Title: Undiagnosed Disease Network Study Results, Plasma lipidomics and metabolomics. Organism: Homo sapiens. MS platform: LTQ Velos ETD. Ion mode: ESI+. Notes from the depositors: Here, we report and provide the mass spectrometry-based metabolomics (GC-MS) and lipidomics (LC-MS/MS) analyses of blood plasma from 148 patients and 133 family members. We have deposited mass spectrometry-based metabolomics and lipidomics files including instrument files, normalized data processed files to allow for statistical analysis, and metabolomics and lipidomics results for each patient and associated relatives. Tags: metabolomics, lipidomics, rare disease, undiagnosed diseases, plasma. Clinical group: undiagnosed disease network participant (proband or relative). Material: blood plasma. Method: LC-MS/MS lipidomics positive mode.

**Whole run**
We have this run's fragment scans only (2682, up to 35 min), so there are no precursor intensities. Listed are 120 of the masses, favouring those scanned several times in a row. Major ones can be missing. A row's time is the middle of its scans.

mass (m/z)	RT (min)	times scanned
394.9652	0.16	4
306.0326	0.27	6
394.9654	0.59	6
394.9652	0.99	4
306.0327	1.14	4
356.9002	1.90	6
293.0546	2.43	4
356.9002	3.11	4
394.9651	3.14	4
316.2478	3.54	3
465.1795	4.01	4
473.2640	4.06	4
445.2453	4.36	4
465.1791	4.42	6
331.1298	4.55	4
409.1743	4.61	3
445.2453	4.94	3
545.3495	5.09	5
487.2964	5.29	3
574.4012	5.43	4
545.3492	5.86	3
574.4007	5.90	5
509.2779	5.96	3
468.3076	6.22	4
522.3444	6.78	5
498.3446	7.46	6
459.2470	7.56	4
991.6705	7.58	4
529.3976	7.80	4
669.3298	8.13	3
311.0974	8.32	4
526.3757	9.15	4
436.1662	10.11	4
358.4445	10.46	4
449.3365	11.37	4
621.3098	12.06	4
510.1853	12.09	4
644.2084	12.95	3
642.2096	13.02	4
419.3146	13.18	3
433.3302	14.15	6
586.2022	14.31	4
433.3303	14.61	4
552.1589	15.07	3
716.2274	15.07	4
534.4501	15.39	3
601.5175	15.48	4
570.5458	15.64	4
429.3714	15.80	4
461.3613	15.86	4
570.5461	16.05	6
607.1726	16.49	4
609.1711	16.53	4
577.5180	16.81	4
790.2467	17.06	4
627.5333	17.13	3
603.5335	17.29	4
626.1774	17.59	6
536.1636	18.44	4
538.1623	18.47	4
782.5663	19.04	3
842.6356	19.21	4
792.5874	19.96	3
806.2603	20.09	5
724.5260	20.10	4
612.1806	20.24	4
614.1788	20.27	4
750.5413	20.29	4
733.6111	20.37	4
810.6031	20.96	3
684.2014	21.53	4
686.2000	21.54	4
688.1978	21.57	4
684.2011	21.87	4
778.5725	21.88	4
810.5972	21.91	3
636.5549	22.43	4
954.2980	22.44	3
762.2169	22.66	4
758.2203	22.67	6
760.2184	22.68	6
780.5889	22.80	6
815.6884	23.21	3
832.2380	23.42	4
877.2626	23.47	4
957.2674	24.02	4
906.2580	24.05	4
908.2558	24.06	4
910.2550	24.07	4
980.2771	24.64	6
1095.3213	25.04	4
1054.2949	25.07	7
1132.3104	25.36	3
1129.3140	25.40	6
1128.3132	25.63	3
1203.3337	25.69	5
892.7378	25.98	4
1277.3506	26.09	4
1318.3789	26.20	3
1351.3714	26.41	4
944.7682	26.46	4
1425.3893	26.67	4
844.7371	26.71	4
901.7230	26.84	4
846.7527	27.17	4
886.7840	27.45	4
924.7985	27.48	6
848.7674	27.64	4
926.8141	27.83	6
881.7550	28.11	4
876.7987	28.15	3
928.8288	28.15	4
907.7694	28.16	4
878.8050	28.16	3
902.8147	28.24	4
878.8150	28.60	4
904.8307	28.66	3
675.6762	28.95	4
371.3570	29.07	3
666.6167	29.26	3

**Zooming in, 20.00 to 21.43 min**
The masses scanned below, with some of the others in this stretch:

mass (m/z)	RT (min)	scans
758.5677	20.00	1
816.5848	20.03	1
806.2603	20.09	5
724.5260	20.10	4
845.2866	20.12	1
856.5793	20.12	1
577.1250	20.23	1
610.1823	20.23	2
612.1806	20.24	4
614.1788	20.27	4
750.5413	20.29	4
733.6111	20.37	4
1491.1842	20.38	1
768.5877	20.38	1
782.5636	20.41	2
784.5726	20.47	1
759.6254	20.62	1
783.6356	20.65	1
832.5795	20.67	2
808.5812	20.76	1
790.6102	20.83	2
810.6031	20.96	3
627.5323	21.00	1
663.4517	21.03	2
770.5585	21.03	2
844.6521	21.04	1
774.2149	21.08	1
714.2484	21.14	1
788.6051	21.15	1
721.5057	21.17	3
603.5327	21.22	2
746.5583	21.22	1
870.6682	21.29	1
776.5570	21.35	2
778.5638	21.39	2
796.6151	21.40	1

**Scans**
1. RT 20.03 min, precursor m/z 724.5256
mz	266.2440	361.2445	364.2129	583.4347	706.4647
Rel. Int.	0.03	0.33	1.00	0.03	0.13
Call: Best ion formula, uncertain: C41H75NO7P+. A better scan would help confirm this.

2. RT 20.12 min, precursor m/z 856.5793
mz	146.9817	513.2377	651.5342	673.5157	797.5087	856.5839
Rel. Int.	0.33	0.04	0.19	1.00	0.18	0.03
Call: A weak lead: PC 40:6, C48H84NO8P, [M+Na]+. Confidence 0.61.
Peak formulas, by exact mass:
  856.5839 C48H84NNaO8P+ (precursor)
  797.5087 C45H75NaO8P+ loss of C3H9N
  146.9817 C2H5NaO4P+

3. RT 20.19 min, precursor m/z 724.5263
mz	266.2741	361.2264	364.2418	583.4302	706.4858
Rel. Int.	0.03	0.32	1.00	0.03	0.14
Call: Best ion formula, uncertain: C41H75NO7P+. A better scan would help confirm this.

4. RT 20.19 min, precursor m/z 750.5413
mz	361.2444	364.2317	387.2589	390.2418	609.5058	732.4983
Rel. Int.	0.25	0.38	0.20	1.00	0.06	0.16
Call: Best ion formula, uncertain: C43H77NO7P+. A better scan would help confirm this.

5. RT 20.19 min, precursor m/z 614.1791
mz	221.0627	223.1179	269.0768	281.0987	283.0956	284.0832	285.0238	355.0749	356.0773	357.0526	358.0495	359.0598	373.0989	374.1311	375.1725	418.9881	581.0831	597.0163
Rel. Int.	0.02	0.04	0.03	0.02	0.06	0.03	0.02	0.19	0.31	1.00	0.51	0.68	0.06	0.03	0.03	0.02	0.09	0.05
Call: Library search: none. Tentative formulas, best first: C29H32N3O10S+ 0.08.

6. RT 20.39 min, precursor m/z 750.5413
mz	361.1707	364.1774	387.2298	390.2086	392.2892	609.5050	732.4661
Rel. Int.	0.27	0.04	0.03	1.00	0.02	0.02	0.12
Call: The ion is C43H77NO7P+. A better scan would help confirm this.

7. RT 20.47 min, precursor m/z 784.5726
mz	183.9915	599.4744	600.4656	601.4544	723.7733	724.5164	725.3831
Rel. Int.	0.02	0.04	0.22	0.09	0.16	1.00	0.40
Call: Best ion formula, uncertain: C42H82NNaO8P+. What was isolated is the M+2 isotope of that ion.

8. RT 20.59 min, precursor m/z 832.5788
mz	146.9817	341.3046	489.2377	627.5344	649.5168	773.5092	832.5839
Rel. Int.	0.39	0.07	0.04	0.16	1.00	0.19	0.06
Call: A weak lead: PC 38:4, C46H84NO8P, [M+Na]+. Confidence 0.50.
Peak formulas, by exact mass:
  832.5839 C46H84NNaO8P+ (precursor)
  773.5092 C43H75NaO8P+ loss of C3H9N
  341.3046 C21H41O3+
  146.9817 C2H5NaO4P+

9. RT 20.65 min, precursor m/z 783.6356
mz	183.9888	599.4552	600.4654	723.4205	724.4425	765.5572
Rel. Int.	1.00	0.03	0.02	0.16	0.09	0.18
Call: Ion C45H88N2O6P+, likely [M+H]+ of C45H87N2O6P; structure open. Confidence 0.88. Likely class: Sphingolipids. A better scan would help confirm this.

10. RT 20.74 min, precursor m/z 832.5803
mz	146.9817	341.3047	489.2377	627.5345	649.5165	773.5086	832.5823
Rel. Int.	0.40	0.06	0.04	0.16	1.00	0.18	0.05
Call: A weak lead: PC 38:4, C46H84NO8P, [M+Na]+. Confidence 0.50.
Peak formulas, by exact mass:
  832.5823 C46H84NNaO8P+ (precursor)
  773.5086 C43H75NaO8P+ loss of C3H9N
  627.5345 C41H71O4+
  489.2377 C25H39NaO6P+
  341.3047 C21H41O3+
  146.9817 C2H5NaO4P+

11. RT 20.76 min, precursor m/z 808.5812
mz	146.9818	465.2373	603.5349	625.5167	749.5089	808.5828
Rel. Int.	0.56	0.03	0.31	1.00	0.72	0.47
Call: Best ion formula, uncertain: C44H84NNaO8P+. Confidence 0.64. Likely class: Glycerophospholipids.
Peak formulas, by exact mass:
  808.5828 C44H84NNaO8P+ (precursor)
  749.5089 C41H75NaO8P+ loss of C3H9N
  603.5349 C39H71O4+
  146.9818 C2H5NaO4P+

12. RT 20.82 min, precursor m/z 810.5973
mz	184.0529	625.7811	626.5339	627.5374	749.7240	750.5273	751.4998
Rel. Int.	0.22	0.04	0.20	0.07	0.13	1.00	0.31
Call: Best ion formula, uncertain: C46H85NO8P+. A better scan would help confirm this. Much of the strong signal is not assigned to this ion.

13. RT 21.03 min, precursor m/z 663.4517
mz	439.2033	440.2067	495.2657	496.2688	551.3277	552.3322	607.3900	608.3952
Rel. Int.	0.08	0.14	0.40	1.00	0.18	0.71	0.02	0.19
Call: Likely Tris(2,4-di-tert-butylphenyl)phosphate, CC(C)(C)c1ccc(OP(=O)(Oc2ccc(C(C)(C)C)cc2C(C)(C)C)Oc2ccc(C(C)(C)C)cc2C(C)(C)C)c(C(C)(C)C)c1 (C42H63O4P, [M+H]+).

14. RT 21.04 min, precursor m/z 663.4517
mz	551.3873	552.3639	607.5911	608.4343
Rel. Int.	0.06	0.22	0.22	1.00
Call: Likely Tris(2,4-di-tert-butylphenyl)phosphate, CC(C)(C)c1ccc(OP(=O)(Oc2ccc(C(C)(C)C)cc2C(C)(C)C)Oc2ccc(C(C)(C)C)cc2C(C)(C)C)c(C(C)(C)C)c1 (C42H63O4P, [M+H]+). Confidence 0.77. Likely class: Organic phosphoric acids and derivatives. A better scan would help confirm this.
Peak formulas, by exact mass:
  608.4343 C39H61O3P+•
Structure candidates for C42H63O4P [M+H]+, most likely first:
  0.77 Tris(2,4-di-tert-butylphenyl)phosphate, CC(C)(C)c1ccc(OP(=O)(Oc2ccc(C(C)(C)C)cc2C(C)(C)C)Oc2ccc(C(C)(C)C)cc2C(C)(C)C)c(C(C)(C)C)c1
  0.23 something else

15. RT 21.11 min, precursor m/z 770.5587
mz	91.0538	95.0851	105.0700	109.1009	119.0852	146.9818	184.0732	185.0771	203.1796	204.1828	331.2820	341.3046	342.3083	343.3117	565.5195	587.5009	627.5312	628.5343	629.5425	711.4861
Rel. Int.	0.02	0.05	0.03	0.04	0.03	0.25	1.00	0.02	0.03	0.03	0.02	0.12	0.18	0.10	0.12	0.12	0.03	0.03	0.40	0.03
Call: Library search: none. No confident formula. Losses from the precursor: C2H8NO4P to 629.5425. By mass alone: 95.0851 C7H11+.

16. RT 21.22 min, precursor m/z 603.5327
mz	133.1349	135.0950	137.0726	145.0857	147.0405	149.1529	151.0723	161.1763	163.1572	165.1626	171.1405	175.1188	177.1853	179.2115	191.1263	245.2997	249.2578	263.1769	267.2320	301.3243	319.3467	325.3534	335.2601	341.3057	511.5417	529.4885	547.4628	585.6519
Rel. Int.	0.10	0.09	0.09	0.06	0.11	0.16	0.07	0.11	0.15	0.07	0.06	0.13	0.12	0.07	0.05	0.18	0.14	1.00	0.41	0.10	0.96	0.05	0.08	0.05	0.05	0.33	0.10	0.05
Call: Best ion formula, uncertain: C39H71O4+. Much of the strong signal is not assigned to this ion.

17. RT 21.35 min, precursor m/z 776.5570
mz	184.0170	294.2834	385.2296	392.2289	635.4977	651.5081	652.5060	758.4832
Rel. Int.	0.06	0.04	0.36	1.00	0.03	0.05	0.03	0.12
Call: The ion is C45H79NO7P+. A better scan would help confirm this.

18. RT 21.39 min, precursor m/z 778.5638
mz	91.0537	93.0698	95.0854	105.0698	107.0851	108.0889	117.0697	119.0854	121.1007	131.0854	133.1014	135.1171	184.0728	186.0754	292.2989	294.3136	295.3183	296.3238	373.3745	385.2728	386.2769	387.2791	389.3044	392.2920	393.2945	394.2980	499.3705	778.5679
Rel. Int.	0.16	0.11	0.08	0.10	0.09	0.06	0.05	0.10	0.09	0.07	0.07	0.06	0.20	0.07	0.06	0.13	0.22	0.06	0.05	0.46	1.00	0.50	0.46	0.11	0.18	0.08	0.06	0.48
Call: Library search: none. No confident formula. By mass alone: 135.1171 C10H15+, 133.1014 C10H13+, 131.0854 C10H11+, 121.1007 C9H13+, 119.0854 C9H11+, 107.0851 C8H11+, 105.0698 C8H9+, 95.0854 C7H11+, 93.0698 C7H9+, 91.0537 C7H7+.

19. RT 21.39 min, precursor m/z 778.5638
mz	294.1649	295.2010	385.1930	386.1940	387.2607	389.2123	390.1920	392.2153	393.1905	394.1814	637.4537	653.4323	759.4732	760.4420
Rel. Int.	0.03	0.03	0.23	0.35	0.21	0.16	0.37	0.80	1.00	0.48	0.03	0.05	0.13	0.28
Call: Best ion formula, uncertain: C45H79NO7P+. What was isolated is the M+2 isotope of that ion.

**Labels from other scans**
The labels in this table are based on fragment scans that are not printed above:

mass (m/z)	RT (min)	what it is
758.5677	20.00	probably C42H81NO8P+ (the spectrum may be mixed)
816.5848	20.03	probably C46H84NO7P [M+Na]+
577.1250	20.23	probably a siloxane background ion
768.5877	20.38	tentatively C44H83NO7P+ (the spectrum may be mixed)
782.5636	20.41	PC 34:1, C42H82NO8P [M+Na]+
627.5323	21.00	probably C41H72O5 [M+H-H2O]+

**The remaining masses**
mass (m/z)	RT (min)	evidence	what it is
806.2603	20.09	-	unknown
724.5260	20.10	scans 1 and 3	tentatively C41H75NO7P+
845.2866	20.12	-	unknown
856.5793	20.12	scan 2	tentatively PC 40:6, C48H84NO8P [M+Na]+
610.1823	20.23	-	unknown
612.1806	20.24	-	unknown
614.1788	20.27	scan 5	unknown
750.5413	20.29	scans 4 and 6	tentatively C43H77NO7P+
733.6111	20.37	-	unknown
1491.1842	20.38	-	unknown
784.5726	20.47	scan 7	perhaps an isotope peak of C42H82NNaO8P+
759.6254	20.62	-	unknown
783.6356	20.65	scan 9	probably C45H87N2O6P [M+H]+
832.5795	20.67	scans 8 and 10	tentatively PC 38:4, C46H84NO8P [M+Na]+
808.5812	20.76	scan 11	tentatively C44H84NNaO8P+
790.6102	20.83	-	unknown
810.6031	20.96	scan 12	tentatively C46H85NO8P+ (the spectrum may be mixed)
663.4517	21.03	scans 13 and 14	likely Tris(2,4-di-tert-butylphenyl)phosphate, C42H63O4P [M+H]+, usually a lab contaminant
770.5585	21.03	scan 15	unknown
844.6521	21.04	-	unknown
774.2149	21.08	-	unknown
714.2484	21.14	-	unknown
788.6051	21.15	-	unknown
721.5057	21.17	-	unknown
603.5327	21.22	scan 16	tentatively C39H71O4+ (the spectrum may be mixed)
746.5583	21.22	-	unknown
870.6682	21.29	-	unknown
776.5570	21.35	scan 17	probably C45H79NO7P+
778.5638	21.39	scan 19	perhaps an isotope peak of C45H79NO7P+
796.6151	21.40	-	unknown